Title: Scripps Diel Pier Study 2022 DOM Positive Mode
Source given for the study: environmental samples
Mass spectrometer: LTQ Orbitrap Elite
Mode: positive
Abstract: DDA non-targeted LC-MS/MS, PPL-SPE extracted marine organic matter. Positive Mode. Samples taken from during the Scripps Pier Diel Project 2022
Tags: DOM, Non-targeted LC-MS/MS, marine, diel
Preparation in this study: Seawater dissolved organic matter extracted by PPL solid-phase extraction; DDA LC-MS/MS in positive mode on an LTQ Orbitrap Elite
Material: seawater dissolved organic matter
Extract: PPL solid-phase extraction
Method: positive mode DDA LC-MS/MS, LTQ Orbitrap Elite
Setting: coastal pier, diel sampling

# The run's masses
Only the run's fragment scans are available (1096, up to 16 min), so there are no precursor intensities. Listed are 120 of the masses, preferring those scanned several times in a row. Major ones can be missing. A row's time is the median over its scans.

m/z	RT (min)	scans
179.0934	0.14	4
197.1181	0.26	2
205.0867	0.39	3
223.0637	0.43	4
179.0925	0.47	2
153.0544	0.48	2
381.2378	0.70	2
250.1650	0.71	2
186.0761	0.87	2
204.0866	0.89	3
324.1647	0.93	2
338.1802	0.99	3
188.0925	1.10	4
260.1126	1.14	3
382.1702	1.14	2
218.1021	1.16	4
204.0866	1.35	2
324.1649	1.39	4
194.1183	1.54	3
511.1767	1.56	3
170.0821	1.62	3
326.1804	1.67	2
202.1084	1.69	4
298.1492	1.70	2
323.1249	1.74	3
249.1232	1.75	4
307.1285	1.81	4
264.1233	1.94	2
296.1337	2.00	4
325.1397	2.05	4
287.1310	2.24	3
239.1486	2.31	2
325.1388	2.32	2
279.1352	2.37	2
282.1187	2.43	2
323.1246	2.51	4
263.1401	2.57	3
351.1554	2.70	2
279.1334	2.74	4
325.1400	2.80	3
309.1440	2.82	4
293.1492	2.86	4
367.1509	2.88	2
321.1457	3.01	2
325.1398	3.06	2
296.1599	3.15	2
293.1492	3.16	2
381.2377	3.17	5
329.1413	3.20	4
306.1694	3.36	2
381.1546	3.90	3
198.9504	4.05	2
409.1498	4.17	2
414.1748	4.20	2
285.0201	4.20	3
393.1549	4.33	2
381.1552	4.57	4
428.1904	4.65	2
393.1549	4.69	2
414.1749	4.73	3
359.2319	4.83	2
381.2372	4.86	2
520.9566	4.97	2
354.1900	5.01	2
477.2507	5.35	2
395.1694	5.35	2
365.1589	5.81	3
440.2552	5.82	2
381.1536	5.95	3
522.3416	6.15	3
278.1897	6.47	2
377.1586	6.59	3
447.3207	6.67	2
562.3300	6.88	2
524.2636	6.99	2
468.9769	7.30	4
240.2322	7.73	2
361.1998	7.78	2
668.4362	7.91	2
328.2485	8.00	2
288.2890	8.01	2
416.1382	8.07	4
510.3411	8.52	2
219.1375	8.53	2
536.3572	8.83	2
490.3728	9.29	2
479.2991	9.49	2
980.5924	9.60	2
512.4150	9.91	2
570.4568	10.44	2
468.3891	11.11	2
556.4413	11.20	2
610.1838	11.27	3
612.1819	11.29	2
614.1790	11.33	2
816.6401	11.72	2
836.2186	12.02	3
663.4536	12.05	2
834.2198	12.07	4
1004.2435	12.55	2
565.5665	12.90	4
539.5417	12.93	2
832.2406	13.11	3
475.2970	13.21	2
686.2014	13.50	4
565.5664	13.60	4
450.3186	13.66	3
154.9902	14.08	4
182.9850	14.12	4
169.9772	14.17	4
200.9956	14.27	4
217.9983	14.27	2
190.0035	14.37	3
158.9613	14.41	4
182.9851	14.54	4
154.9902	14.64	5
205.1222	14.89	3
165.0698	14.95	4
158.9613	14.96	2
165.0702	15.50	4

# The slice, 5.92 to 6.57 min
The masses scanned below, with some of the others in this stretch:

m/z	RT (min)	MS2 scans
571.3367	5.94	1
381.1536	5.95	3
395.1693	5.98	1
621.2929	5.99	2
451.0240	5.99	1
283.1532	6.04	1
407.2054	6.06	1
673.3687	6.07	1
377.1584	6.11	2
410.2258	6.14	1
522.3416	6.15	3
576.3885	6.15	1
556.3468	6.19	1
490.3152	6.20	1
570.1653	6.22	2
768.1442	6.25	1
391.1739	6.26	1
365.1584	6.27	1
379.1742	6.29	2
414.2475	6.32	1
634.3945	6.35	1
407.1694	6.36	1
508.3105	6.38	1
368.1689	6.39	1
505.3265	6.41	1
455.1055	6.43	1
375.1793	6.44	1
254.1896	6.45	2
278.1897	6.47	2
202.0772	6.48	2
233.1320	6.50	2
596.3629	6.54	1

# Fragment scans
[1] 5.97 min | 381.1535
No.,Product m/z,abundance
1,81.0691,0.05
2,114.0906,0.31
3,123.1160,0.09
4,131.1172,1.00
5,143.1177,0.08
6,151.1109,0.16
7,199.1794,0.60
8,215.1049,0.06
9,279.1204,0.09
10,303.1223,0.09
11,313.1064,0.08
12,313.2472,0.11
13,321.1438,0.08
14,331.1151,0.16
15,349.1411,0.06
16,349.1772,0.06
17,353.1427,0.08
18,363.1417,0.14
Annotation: Losses from the precursor: H2O to 363.1417. Low-mass fragments fit 143.1177 C7H15N2O+, 131.1172 C6H15N2O+, 123.1160 C9H15+, 81.0691 C6H9+. No formula scored well. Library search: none.

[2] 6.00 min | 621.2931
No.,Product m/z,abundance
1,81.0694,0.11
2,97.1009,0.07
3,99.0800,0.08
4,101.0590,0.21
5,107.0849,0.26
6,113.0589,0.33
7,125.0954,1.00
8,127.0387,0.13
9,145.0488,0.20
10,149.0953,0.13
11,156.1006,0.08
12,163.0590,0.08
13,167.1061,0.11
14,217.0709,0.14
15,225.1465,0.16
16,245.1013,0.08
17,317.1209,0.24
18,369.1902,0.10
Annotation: Low-mass fragments fit 149.0953 C10H13O+, 127.0387 C6H7O3+, 107.0849 C8H11+, 99.0800 C6H11O+, 97.1009 C7H13+, 81.0694 C6H9+. No formula scored well. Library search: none.

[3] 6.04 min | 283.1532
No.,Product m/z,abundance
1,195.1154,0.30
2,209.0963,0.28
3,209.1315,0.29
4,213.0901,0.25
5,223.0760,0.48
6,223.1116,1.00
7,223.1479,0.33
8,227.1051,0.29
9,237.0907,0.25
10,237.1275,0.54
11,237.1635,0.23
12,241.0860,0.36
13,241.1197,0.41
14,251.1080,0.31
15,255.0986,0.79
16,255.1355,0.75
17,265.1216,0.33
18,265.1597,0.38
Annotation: Composition C15H23O5+; not identified further. A better scan would help confirm this.

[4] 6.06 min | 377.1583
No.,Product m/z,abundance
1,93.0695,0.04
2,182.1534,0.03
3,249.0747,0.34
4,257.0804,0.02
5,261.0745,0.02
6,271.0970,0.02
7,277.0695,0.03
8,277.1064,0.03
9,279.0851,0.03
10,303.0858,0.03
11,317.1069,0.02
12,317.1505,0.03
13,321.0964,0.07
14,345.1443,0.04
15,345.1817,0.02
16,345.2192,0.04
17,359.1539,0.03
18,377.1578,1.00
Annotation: C20H25O7+; most likely C20H24O7 as [M+H]+. No structure assigned.
Peak assignments: m/z 377.1578 C20H25O7+ (precursor); m/z 321.0964 C16H17O7+; m/z 303.0858 C16H15O6+; m/z 279.0851 C14H15O6+; m/z 277.1064 C15H17O5+; m/z 277.0695 C14H13O6+; m/z 261.0745 C14H13O5+; m/z 257.0804 C15H13O4+; m/z 249.0747 C13H13O5+; m/z 93.0695 C7H9+

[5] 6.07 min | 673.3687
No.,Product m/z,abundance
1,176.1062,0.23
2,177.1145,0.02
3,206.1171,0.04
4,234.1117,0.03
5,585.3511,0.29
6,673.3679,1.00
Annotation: Ranked ion formulas (unconfirmed): C36H53N2O10+ 0.23. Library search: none.

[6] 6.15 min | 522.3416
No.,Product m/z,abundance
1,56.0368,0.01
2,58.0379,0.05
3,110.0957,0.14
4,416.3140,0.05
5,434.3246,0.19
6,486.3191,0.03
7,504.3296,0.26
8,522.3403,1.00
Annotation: Best ion formula, uncertain: C29H48NO7+.
Peak assignments: m/z 522.3403 C29H48NO7+ (precursor); m/z 504.3296 C29H46NO6+; m/z 486.3191 C29H44NO5+; m/z 434.3246 C26H44NO4+; m/z 416.3140 C26H42NO3+; m/z 110.0957 C7H12N+

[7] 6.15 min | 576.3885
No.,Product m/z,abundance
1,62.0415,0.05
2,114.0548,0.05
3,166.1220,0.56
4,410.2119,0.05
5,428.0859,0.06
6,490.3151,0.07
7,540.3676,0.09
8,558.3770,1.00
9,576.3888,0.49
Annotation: Best ion formula, uncertain: C33H54NO7+.
Peak assignments: m/z 576.3888 C33H54NO7+ (precursor); m/z 558.3770 C33H52NO6+; m/z 540.3676 C33H50NO5+; m/z 490.3151 C28H44NO6+; m/z 166.1220 C10H16NO+; m/z 114.0548 C5H8NO2+

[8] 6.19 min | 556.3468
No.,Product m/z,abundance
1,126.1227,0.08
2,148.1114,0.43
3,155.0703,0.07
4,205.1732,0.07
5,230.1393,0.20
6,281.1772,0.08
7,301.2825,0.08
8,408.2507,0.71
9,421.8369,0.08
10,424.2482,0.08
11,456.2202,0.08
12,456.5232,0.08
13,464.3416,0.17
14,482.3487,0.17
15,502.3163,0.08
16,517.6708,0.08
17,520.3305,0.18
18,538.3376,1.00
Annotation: Low-mass fragments fit 155.0703 C8H11O3+, 148.1114 C10H14N+. No formula scored well. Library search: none.

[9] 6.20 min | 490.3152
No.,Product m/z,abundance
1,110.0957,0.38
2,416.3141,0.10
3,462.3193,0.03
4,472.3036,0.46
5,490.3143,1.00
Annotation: Composition C28H44NO6+; not identified further.
Peak assignments: m/z 490.3143 C28H44NO6+ (precursor); m/z 472.3036 C28H42NO5+; m/z 462.3193 C27H44NO5+; m/z 416.3141 C26H42NO3+; m/z 110.0957 C7H12N+
Candidates for C28H43NO6 [M+H]+, with the chance of each: Borrelidin, CC1CC(C)CC(C)C(O)C(C#N)=CC=CCC(C2CCCC2C(=O)O)OC(=O)CC(O)C(C)C1: 0.14; none of these: 0.86

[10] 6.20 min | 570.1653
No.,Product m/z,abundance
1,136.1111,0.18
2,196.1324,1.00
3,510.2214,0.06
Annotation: Composition C21H32NO17+; not identified further. A better scan would help confirm this.
Peak assignments: m/z 196.1324 C11H18NO2+

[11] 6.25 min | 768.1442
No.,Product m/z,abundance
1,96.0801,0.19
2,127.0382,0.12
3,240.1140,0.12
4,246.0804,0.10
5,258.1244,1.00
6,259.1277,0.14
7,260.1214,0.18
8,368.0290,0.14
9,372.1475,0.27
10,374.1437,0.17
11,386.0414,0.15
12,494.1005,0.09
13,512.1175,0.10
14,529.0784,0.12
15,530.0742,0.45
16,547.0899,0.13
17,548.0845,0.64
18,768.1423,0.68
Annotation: Low-mass fragments fit 127.0382 C6H7O3+, 96.0801 C6H10N+. No formula scored well. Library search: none.

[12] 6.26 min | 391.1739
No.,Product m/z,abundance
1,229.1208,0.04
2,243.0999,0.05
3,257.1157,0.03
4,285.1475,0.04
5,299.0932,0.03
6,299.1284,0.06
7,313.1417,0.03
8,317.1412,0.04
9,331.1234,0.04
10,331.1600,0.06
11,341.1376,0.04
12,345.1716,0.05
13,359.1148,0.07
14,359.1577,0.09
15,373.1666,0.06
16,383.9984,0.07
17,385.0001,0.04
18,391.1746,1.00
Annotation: C21H27O7+; most likely C21H26O7 as [M+H]+. No structure assigned.

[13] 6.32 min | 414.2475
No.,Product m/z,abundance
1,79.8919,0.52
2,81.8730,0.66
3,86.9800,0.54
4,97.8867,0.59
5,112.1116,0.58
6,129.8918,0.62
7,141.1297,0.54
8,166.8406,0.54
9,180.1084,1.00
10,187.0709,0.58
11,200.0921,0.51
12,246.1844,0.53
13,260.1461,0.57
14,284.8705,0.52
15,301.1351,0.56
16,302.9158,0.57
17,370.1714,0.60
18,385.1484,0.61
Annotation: Best ion formula, uncertain: C21H36NO7+. A better scan would help confirm this.

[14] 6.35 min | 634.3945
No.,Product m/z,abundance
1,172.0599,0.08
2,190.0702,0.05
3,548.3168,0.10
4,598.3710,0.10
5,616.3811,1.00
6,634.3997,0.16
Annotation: C35H56NO9+; most likely C35H55NO9 as [M+H]+. No structure assigned.
Peak assignments: m/z 634.3997 C35H56NO9+ (precursor); m/z 616.3811 C35H54NO8+; m/z 598.3710 C35H52NO7+; m/z 190.0702 C7H12NO5+; m/z 172.0599 C7H10NO4+

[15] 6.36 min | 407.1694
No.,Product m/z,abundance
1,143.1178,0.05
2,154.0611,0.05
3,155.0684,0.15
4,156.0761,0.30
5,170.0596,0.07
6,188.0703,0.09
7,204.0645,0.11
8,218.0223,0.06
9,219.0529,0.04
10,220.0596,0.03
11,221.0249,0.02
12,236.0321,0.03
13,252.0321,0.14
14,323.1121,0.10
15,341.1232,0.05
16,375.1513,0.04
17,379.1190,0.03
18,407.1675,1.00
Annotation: Low-mass fragments fit 156.0761 C6H10N3O2+, 143.1178 C7H15N2O+. No formula scored well. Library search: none.

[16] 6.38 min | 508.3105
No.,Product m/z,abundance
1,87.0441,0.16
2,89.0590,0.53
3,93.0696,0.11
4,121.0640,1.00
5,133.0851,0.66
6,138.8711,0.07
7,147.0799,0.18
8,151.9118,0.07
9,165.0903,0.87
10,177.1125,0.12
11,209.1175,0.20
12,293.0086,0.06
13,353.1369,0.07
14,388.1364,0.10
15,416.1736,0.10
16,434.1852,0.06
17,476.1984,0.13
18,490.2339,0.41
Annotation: [M+NH4]+ of C24H42O10, probably OCCOCCOCCOCCOCCOCCOCCOCCOCCOc1ccccc1. Likely class: Phenol ethers.
Peak assignments: m/z 165.0903 C10H13O2+ (piece *CCOCCOc1ccccc1); m/z 147.0799 C10H11O+; m/z 133.0851 C6H13O3+ (piece *CCOCCOCCO); m/z 121.0640 C8H9O+ (piece *CCOc1ccccc1); m/z 93.0696 C7H9+; m/z 89.0590 C4H9O2+ (piece *CCOCCO); m/z 87.0441 C4H7O2+
Candidates for C24H42O10 [M+NH4]+, with the chance of each: OCCOCCOCCOCCOCCOCCOCCOCCOCCOc1ccccc1: 0.74; none of these: 0.26

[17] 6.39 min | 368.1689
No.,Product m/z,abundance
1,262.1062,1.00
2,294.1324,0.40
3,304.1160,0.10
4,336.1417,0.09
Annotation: Composition C18H26NO7+; not identified further.
Peak assignments: m/z 336.1417 C17H22NO6+; m/z 304.1160 C16H18NO5+; m/z 294.1324 C15H20NO5+; m/z 262.1062 C14H16NO4+

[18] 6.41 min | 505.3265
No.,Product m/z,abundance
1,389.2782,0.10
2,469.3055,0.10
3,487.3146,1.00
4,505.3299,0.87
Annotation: Losses from the precursor: H2O to 487.3146. Ranked ion formulas (unconfirmed): C28H45N2O6+ 0.88. If right, neutral C28H44N2O6, [M+H]+. If C28H45N2O6+: fragments: 487.3146 C28H43N2O5+, 469.3055 C28H41N2O4+, 389.2782 C23H37N2O3+. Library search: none.

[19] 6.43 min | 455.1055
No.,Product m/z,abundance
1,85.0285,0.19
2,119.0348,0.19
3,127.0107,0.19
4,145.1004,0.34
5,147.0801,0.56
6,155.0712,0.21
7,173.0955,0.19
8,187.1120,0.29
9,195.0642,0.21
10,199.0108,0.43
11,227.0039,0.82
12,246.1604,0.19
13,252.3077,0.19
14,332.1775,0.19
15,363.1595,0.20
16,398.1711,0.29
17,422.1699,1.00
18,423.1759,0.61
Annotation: Low-mass fragments fit 145.1004 C11H13+, 119.0348 C5H3N4+, 85.0285 C4H5O2+. No formula scored well. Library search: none.

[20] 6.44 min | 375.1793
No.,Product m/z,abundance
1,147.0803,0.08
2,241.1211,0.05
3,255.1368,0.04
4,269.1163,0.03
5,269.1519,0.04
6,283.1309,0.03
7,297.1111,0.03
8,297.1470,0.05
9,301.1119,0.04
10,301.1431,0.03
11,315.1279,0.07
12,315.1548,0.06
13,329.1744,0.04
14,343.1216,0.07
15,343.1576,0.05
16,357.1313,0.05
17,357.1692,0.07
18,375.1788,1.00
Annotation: Composition C21H27O6+; not identified further.
Peak assignments: m/z 375.1788 C21H27O6+ (precursor); m/z 357.1692 C21H25O5+; m/z 329.1744 C20H25O4+; m/z 301.1431 C18H21O4+; m/z 297.1470 C19H21O3+; m/z 297.1111 C18H17O4+; m/z 283.1309 C18H19O3+; m/z 269.1519 C18H21O2+; m/z 269.1163 C17H17O3+; m/z 255.1368 C17H19O2+; m/z 241.1211 C16H17O2+; m/z 147.0803 C10H11O+
Candidates for C21H26O6 [M+H]+, with the chance of each: 2-Desmethylquassin, COC1=C(C)C2CC(=O)OC3CC4C(C)C=C(O)C(=O)C4(C)C(C1=O)C32C: 0.19; Picrasin b, COC1=C(C)C2CC(=O)OC3CC4C(C)=CC(O)C(=O)C4(C)C(C1=O)C32C: 0.10; COC1=CC(C)C2CC3OC(=O)CC4C(C)=C(O)C(=O)C(C2(C)C1=O)C34C: 0.09; none of these: 0.62

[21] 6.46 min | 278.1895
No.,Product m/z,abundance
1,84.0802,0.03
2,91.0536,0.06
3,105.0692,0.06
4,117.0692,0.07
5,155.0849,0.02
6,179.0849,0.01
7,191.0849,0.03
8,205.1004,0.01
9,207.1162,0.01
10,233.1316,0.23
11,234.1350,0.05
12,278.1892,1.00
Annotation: Amitriptyline, C20H23N, [M+H]+, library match (level 2). SMILES CN(C)CCC=C1c2ccccc2CCc2ccccc21 Regioisomers cannot be ruled out by MS2. Compound class: Benzenoids / Dibenzocycloheptenes.
Peak assignments: m/z 278.1892 C20H24N+ (precursor); m/z 233.1316 C18H17+; m/z 207.1162 C16H15+ (piece *C=C1c2ccccc2CCc2ccccc21); m/z 205.1004 C16H13+ (piece *C=C1c2ccccc2CCc2ccccc21); m/z 191.0849 C15H11+; m/z 179.0849 C14H11+; m/z 155.0849 C12H11+; m/z 117.0692 C9H9+; m/z 105.0692 C8H9+; m/z 91.0536 C7H7+ benzyl/tropylium; m/z 84.0802 C5H10N+

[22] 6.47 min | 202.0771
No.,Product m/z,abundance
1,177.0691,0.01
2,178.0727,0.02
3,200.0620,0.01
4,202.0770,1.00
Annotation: Reads as calcium adduct ion (CaC10H14N2+).

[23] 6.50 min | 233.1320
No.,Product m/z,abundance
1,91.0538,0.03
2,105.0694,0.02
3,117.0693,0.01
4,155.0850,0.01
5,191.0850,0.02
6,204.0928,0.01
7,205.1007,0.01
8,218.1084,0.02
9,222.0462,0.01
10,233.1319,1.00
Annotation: Composition C18H17+; not identified further.
Peak assignments: m/z 233.1319 C18H17+ (precursor); m/z 218.1084 C17H14+•; m/z 205.1007 C16H13+; m/z 204.0928 C16H12+•; m/z 191.0850 C15H11+; m/z 155.0850 C12H11+; m/z 117.0693 C9H9+; m/z 105.0694 C8H9+; m/z 91.0538 C7H7+

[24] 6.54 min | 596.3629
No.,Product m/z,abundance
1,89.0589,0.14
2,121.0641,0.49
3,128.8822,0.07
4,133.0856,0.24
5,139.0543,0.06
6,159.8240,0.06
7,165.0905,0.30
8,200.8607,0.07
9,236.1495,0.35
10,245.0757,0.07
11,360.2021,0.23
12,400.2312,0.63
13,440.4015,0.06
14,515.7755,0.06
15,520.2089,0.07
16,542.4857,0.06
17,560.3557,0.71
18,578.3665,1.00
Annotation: Composition C28H54NO12+; not identified further. A better scan would help confirm this.

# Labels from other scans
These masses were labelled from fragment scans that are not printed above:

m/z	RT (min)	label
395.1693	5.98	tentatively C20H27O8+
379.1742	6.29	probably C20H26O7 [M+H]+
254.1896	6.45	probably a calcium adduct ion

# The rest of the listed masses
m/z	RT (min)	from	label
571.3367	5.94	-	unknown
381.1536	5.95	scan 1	unknown
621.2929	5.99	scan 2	unknown
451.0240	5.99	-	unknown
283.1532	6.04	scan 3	probably C15H23O5+
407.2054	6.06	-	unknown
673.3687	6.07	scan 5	unknown
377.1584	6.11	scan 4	probably C20H24O7 [M+H]+
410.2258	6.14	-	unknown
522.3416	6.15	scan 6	tentatively C29H48NO7+
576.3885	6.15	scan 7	tentatively C33H54NO7+
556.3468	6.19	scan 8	unknown
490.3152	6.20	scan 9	C28H44NO6+
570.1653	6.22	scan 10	probably C21H32NO17+
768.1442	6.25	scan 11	unknown
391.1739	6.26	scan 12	probably C21H26O7 [M+H]+
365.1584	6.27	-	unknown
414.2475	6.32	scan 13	tentatively C21H36NO7+
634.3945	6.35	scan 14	probably C35H55NO9 [M+H]+
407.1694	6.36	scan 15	unknown
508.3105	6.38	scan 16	likely OCCOCCOCCOCCOCCOCCOCCOCCOCCOc1ccccc1, C24H42O10 [M+NH4]+, usually a lab contaminant
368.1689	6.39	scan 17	C18H26NO7+
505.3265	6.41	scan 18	unknown
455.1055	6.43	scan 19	unknown
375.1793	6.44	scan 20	C21H27O6+
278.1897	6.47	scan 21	putatively Amitriptyline, C20H23N [M+H]+
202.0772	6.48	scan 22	probably a calcium adduct ion
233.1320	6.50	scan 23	C18H17+
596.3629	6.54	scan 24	probably C28H54NO12+